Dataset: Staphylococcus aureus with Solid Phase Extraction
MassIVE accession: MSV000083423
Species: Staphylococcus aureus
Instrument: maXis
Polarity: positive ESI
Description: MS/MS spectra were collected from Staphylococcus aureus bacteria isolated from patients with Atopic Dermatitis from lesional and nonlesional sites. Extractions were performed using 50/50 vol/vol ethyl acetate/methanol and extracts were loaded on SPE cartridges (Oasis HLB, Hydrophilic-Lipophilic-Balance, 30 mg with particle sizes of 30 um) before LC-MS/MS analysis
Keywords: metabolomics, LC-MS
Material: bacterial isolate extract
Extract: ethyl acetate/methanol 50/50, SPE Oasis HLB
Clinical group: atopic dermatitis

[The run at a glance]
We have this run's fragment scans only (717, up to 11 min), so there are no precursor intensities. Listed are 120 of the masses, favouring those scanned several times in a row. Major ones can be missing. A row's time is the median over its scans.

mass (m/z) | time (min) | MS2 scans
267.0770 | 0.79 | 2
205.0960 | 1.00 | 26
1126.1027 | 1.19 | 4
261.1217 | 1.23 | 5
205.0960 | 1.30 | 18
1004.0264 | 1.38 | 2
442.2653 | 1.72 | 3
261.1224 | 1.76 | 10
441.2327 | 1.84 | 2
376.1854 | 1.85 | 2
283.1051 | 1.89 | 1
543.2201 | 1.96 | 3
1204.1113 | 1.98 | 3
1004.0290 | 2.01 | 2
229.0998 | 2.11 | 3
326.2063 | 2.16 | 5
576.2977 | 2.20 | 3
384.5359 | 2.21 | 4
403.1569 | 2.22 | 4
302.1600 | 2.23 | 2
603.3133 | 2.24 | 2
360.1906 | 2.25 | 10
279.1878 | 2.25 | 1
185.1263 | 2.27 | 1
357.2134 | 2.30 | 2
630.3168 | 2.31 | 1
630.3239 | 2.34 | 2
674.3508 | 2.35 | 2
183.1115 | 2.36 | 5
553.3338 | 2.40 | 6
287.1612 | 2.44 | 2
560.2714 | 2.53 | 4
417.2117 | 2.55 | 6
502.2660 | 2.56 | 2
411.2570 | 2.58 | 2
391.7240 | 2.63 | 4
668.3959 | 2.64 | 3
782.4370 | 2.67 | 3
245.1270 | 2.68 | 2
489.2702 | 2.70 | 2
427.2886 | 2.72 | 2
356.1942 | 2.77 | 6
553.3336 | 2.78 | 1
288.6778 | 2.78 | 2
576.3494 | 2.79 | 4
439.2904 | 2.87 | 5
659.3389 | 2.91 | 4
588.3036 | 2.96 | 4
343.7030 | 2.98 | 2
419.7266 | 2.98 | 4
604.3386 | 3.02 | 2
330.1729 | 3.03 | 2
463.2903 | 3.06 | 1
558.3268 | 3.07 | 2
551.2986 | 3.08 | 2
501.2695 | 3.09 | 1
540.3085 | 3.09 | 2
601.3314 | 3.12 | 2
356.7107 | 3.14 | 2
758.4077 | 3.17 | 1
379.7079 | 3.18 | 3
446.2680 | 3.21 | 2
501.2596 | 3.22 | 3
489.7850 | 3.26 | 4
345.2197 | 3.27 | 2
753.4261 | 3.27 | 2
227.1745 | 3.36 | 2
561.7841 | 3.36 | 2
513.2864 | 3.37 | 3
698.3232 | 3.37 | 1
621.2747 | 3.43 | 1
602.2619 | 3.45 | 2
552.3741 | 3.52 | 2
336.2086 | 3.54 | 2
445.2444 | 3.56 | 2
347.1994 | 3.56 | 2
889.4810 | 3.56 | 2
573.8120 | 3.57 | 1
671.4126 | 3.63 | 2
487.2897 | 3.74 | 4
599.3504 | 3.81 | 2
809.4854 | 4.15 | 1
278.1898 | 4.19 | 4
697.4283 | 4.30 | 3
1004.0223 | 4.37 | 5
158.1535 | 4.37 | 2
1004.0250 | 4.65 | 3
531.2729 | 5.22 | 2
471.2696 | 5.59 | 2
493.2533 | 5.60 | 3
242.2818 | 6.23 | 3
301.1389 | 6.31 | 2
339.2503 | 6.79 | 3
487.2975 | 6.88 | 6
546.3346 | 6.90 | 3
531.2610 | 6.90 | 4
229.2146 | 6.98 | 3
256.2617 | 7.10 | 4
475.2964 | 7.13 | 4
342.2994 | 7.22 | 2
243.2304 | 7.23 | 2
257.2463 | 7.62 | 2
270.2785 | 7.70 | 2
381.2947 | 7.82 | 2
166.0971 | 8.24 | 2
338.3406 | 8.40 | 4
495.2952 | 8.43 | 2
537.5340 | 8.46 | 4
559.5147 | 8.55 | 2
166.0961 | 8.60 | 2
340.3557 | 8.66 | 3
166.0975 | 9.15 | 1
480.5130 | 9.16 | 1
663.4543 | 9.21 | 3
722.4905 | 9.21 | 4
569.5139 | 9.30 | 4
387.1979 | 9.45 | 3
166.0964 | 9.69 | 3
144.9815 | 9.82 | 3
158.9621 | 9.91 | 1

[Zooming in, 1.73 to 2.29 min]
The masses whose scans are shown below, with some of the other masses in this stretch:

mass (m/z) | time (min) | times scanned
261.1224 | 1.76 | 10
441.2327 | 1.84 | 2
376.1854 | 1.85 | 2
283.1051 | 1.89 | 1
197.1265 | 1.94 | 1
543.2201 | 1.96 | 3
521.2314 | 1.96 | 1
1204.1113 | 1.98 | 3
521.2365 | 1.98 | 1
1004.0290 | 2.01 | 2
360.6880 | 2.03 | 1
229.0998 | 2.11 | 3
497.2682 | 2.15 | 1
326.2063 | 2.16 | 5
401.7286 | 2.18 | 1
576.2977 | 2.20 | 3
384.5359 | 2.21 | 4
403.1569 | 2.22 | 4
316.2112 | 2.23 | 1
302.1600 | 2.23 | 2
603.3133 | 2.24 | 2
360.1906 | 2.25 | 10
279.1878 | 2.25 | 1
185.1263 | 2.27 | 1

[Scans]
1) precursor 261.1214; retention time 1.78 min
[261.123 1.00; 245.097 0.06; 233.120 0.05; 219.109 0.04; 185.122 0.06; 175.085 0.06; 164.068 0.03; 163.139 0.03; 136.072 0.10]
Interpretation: Composition C14H17N2O3+; not identified further. A better scan would help confirm this.

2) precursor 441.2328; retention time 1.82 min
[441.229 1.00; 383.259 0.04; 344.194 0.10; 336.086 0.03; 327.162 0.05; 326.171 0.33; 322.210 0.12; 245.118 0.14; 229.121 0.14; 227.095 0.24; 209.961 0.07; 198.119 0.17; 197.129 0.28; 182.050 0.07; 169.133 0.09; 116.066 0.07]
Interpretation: C20H33N4O7+; most likely C20H32N4O7 as [M+H]+. No structure assigned. A better scan would help confirm this. (p = 0.87).
Fragment ions: 169.133 C9H17N2O+ | 197.129 C10H17N2O2+ | 229.121 C15H17O2+ | 245.118 C15H17O3+ (loss of C5H16N4O4) | 322.210 C17H28N3O3+ (loss of C3H5NO4) | 326.171 C15H24N3O5+ (loss of C5H9NO2) | 327.162 C14H23N4O5+ (loss of C6H10O2) | 344.194 C19H26N3O3+ | 441.229 precursor

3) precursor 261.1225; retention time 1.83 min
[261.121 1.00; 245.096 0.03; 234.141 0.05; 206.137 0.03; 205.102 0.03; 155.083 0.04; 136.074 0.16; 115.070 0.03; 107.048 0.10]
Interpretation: [M+H]+ of C14H16N2O3; a weak lead is cyclo(tyrosyl-prolyl), O=C1NC(Cc2ccc(O)cc2)C(=O)N2CCCC12 or something close to it. (p = 0.61). Likely class: Carboxylic acids and derivatives.
Fragment ions: 107.048 C7H7O+ (loss of C7H10N2O2) | 136.074 C8H10NO+ (loss of C6H7NO2) | 155.083 C12H11+ (loss of C2H6N2O3) | 261.121 precursor

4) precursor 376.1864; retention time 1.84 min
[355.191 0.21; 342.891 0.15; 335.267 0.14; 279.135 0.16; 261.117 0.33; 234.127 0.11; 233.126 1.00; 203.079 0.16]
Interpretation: Candidate ion formulas, none certain: C19H26N3O5+, score 0.15.

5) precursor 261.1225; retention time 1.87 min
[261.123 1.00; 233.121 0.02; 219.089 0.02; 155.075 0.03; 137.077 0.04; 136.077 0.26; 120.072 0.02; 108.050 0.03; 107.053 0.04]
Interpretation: [M+H]+ of C14H16N2O3; a weak lead is cyclo(tyrosyl-prolyl), O=C1NC(Cc2ccc(O)cc2)C(=O)N2CCCC12 or something close to it. (p = 0.54).
Fragment ions: 136.077 C8H10NO+ (loss of C6H7NO2) | 261.123 precursor

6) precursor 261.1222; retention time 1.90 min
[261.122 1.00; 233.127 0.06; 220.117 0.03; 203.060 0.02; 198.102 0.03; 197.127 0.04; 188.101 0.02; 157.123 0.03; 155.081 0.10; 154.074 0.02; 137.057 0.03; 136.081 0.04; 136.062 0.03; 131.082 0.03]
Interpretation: [M+H]+ of C14H16N2O3; a weak lead is cyclo(tyrosyl-prolyl), O=C1NC(Cc2ccc(O)cc2)C(=O)N2CCCC12 or something close to it. (p = 0.68). Likely class: Carboxylic acids and derivatives. A better scan would help confirm this.
Fragment ions: 131.082 C5H11N2O2+ (loss of C9H6O) | 137.057 C8H9O2+ (loss of C6H8N2O) | 155.081 C7H11N2O2+ (loss of C7H6O) | 233.127 C13H17N2O2+ (loss of CO) | 261.122 precursor
Structure candidates for C14H16N2O3 [M+H]+, most likely first: cyclo(tyrosyl-prolyl), O=C1NC(Cc2ccc(O)cc2)C(=O)N2CCCC12 (0.35) | none of these (0.65)

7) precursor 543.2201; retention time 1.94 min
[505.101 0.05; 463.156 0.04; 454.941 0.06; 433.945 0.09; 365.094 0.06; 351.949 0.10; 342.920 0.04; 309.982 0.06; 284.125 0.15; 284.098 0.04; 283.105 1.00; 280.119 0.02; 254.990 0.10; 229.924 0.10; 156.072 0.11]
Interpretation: Composition C28H32N4NaO6+; not identified further. A better scan would help confirm this. (p = 0.96).
Fragment ions: 156.072 C4H11N3NaO2+ | 284.098 C13H15N3NaO3+

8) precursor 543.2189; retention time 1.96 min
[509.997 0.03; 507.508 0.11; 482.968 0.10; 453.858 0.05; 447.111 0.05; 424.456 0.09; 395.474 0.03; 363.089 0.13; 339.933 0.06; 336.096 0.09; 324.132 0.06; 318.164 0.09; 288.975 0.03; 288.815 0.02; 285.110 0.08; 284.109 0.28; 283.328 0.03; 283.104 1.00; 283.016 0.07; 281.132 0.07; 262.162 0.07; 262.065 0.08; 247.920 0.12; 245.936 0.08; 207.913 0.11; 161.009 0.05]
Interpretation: Composition C28H32N4NaO6+; not identified further. A better scan would help confirm this. (p = 0.96).
Fragment ions: 262.162 C12H24NO5+ | 363.089 C21H15O6+ (loss of C7H17N4Na)

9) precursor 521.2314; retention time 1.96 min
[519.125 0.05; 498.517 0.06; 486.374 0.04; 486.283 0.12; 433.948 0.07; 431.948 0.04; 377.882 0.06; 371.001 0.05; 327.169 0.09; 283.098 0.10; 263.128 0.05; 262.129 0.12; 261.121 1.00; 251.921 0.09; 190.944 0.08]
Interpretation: Composition C28H33N4O6+; not identified further. A better scan would help confirm this. (p = 0.97).
Fragment ions: 262.129 C11H20NO6+ | 327.169 C19H23N2O3+ (loss of C9H10N2O3)

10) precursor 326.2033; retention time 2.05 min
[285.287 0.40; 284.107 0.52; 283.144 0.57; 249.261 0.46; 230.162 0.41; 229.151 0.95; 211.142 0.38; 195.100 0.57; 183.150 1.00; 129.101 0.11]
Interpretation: Best ion formula, uncertain: C16H28N3O4+. A better scan would help confirm this.

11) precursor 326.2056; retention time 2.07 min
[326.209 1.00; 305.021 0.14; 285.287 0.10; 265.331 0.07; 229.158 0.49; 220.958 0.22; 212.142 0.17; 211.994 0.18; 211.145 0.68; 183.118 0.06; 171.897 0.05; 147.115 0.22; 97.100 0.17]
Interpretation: C16H28N3O4+; most likely C16H27N3O4 as [M+H]+. No structure assigned. A better scan would help confirm this. (p = 0.71).
Fragment ions: 97.100 C7H13+ | 147.115 C11H15+ (loss of C5H13N3O4) | 183.118 C14H15+ | 211.145 C11H19N2O2+ (loss of C5H9NO2) | 212.142 C15H18N+ | 326.209 precursor
Structure candidates for C16H27N3O4 [M+H]+, most likely first: Pro-Leu-Pro, CC(C)CC(NC(=O)C1CCCN1)C(=O)N1CCCC1C(=O)O (0.19) | Pro-Ile-Pro, CCC(C)C(NC(=O)C1CCCN1)C(=O)N1CCCC1C(=O)O (0.12) | CC(C)C(NC(=O)C1CCN(C(=O)C2CCCN2)CC1)C(=O)O (0.03) | none of these (0.66)

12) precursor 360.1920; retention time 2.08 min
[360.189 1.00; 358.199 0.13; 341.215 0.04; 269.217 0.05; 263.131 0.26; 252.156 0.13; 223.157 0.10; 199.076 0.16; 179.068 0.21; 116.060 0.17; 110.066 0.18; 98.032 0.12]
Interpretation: C19H26N3O4+; most likely C19H25N3O4 as [M+H]+. No structure assigned. A better scan would help confirm this. (p = 0.74).
Fragment ions: 199.076 C13H11O2+ (loss of C6H15N3O2) | 252.156 C14H22NO3+ (loss of C5H4N2O) | 360.189 precursor
Structure candidates for C19H25N3O4 [M+H]+, most likely first: Pro-Phe-Pro, O=C(NC(Cc1ccccc1)C(=O)N1CCCC1C(=O)O)C1CCCN1 (0.21) | Phe-Pro-Pro, NC(Cc1ccccc1)C(=O)N1CCCC1C(=O)N1CCCC1C(=O)O (0.13) | Pro-Pro-Phe, O=C(O)C(Cc1ccccc1)NC(=O)C1CCCN1C(=O)C1CCCN1 (0.03) | CC(O)C1C(=O)N2CCCC2C(=O)NC(Cc2ccccc2)C(=O)N1C (in silico) (0.03) | none of these (0.60)

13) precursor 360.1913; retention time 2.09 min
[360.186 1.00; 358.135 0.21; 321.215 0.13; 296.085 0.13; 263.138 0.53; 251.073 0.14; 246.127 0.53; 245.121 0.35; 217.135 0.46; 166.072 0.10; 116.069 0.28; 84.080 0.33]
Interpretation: C19H26N3O4+; most likely C19H25N3O4 as [M+H]+. No structure assigned. A better scan would help confirm this. (p = 0.74).
Fragment ions: 84.080 C5H10N+ | 116.069 C5H10NO2+ | 217.135 C13H17N2O+ (loss of C6H9NO3) | 246.127 C18H16N+ | 263.138 C14H19N2O3+ (loss of C5H7NO)
Structure candidates for C19H25N3O4 [M+H]+, most likely first: Pro-Phe-Pro, O=C(NC(Cc1ccccc1)C(=O)N1CCCC1C(=O)O)C1CCCN1 (0.33) | Phe-Pro-Pro, NC(Cc1ccccc1)C(=O)N1CCCC1C(=O)N1CCCC1C(=O)O (0.04) | Pro-Pro-Phe, O=C(O)C(Cc1ccccc1)NC(=O)C1CCCN1C(=O)C1CCCN1 (0.03) | none of these (0.60)

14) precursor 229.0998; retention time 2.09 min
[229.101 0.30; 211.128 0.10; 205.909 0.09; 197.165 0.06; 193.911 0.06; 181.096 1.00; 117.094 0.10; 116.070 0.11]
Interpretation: C10H17N2O2S+; most likely C10H16N2O2S as [M+H]+. No structure assigned. (p = 0.92). Likely class: Carboxylic acids and derivatives. A better scan would help confirm this.
Fragment ions: 116.070 C5H10NO2+ (loss of C5H7NS) | 181.096 C9H13N2O2+ (loss of CH4S) | 229.101 precursor
Structure candidates for C10H16N2O2S [M+H]+, most likely first: cyclo(methionylpropyl), CSCCC1NC(=O)C2CCCN2C1=O (0.42) | none of these (0.58)

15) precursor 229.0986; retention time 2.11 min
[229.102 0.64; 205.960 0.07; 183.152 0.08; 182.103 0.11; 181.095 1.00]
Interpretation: C10H17N2O2S+; most likely C10H16N2O2S as [M+H]+. No structure assigned. A better scan would help confirm this. (p = 0.88).
Fragment ions: 181.095 C9H13N2O2+ (loss of CH4S) | 229.102 precursor
Structure candidates for C10H16N2O2S [M+H]+, most likely first: cyclo(methionylpropyl), CSCCC1NC(=O)C2CCCN2C1=O (0.28) | CSCCc1ncc(C(C)C)n(O)c1=O (0.03) | none of these (0.69)

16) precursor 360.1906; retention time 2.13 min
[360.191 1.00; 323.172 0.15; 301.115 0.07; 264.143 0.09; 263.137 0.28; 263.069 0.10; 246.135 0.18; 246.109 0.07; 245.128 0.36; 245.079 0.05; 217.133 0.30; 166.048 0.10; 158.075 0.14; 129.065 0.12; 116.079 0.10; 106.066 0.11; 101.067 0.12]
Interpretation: [M+H]+ of C19H25N3O4; a weak lead is Pro-Phe-Pro, O=C(NC(Cc1ccccc1)C(=O)N1CCCC1C(=O)O)C1CCCN1 or something close to it. (p = 0.65). Likely class: Polypeptides. A better scan would help confirm this.
Fragment ions: 106.066 C7H8N+ | 129.065 C5H9N2O2+ | 166.048 C8H8NO3+ (loss of C11H18N2O) | 217.133 C13H17N2O+ (loss of C6H9NO3) | 245.079 C14H13O4+ (loss of C5H13N3) | 245.128 C14H17N2O2+ (loss of C5H9NO2) | 246.109 C14H16NO3+ (loss of C5H10N2O) | 263.137 C14H19N2O3+ (loss of C5H7NO) | 301.115 C16H17N2O4+ (loss of C3H9N) | 360.191 precursor

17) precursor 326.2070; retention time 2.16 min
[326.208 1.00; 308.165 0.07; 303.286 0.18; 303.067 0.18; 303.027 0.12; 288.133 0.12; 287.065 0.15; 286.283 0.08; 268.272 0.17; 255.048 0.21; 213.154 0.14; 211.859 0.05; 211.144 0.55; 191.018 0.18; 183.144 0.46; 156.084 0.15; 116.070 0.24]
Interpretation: Best ion formula, uncertain: C16H28N3O4+. A better scan would help confirm this.

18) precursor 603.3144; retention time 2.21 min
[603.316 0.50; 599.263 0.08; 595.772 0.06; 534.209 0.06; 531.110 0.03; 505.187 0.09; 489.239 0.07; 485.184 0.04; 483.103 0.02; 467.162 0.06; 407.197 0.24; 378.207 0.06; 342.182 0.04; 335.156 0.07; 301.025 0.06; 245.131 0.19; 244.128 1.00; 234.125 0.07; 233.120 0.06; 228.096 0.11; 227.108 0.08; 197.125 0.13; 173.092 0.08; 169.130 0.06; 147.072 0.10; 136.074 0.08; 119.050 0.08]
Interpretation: [M+H]+ of C29H42N6O8; probably CC(C)C(N)C(=O)N1CCCC1C(=O)NC(Cc1ccc(O)cc1)C(=O)N1CCCC1C(=O)NC(CCC(N)=O)C(=O)O or a near isomer. (p = 0.73). Likely class: Polypeptides.
Fragment ions: 119.050 C8H7O+ | 173.092 C7H13N2O3+ | 197.125 C5H17N4O4+ | 228.096 C9H14N3O4+ | 244.128 C10H18N3O4+ | 407.197 C24H27N2O4+ (loss of C5H16N4O4) | 485.184 C25H29N2O8+ (loss of C4H14N4) | 489.239 C23H33N6O6+ (loss of C6H10O2) | 603.316 precursor

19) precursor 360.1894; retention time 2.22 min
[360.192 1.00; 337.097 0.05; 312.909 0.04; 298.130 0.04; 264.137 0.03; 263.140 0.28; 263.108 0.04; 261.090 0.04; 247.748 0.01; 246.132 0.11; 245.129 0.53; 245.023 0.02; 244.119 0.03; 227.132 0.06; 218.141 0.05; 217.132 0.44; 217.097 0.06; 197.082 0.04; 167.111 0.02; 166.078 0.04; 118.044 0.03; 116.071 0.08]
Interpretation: [M+H]+ of C19H25N3O4; a weak lead is Pro-Phe-Pro, O=C(NC(Cc1ccccc1)C(=O)N1CCCC1C(=O)O)C1CCCN1 or something close to it. (p = 0.69). Likely class: Polypeptides.
Fragment ions: 116.071 C5H10NO2+ | 217.097 C12H13N2O2+ (loss of C7H13NO2) | 217.132 C13H17N2O+ (loss of C6H9NO3) | 245.129 C14H17N2O2+ (loss of C5H9NO2) | 263.108 C18H15O2+ | 263.140 C14H19N2O3+ (loss of C5H7NO) | 264.137 C18H18NO+ | 360.192 precursor

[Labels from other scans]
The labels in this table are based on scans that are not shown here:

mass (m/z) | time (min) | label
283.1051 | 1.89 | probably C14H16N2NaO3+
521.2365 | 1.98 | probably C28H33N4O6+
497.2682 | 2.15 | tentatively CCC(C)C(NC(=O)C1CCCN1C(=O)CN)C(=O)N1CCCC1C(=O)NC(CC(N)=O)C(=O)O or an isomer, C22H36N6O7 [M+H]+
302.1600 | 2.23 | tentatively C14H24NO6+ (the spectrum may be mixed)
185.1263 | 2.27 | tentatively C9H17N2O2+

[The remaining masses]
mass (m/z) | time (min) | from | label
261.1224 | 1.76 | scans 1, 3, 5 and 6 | tentatively cyclo(tyrosyl-prolyl) or an isomer, C14H16N2O3 [M+H]+
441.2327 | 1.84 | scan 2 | probably C20H32N4O7 [M+H]+
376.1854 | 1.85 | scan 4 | unknown
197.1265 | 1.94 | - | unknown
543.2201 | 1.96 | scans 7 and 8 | probably C28H32N4NaO6+
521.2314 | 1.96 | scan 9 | probably C28H33N4O6+
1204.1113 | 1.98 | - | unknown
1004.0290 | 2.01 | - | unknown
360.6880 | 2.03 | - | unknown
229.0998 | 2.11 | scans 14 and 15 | probably C10H16N2O2S [M+H]+
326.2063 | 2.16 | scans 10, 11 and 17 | probably C16H27N3O4 [M+H]+
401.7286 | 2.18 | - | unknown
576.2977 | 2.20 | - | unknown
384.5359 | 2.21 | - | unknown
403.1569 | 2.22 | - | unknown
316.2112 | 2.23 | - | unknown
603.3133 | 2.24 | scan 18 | likely CC(C)C(N)C(=O)N1CCCC1C(=O)NC(Cc1ccc(O)cc1)C(=O)N1CCCC1C(=O)NC(CCC(N)=O)C(=O)O or an isomer, C29H42N6O8 [M+H]+
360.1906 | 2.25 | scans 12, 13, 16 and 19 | tentatively Pro-Phe-Pro or an isomer, C19H25N3O4 [M+H]+
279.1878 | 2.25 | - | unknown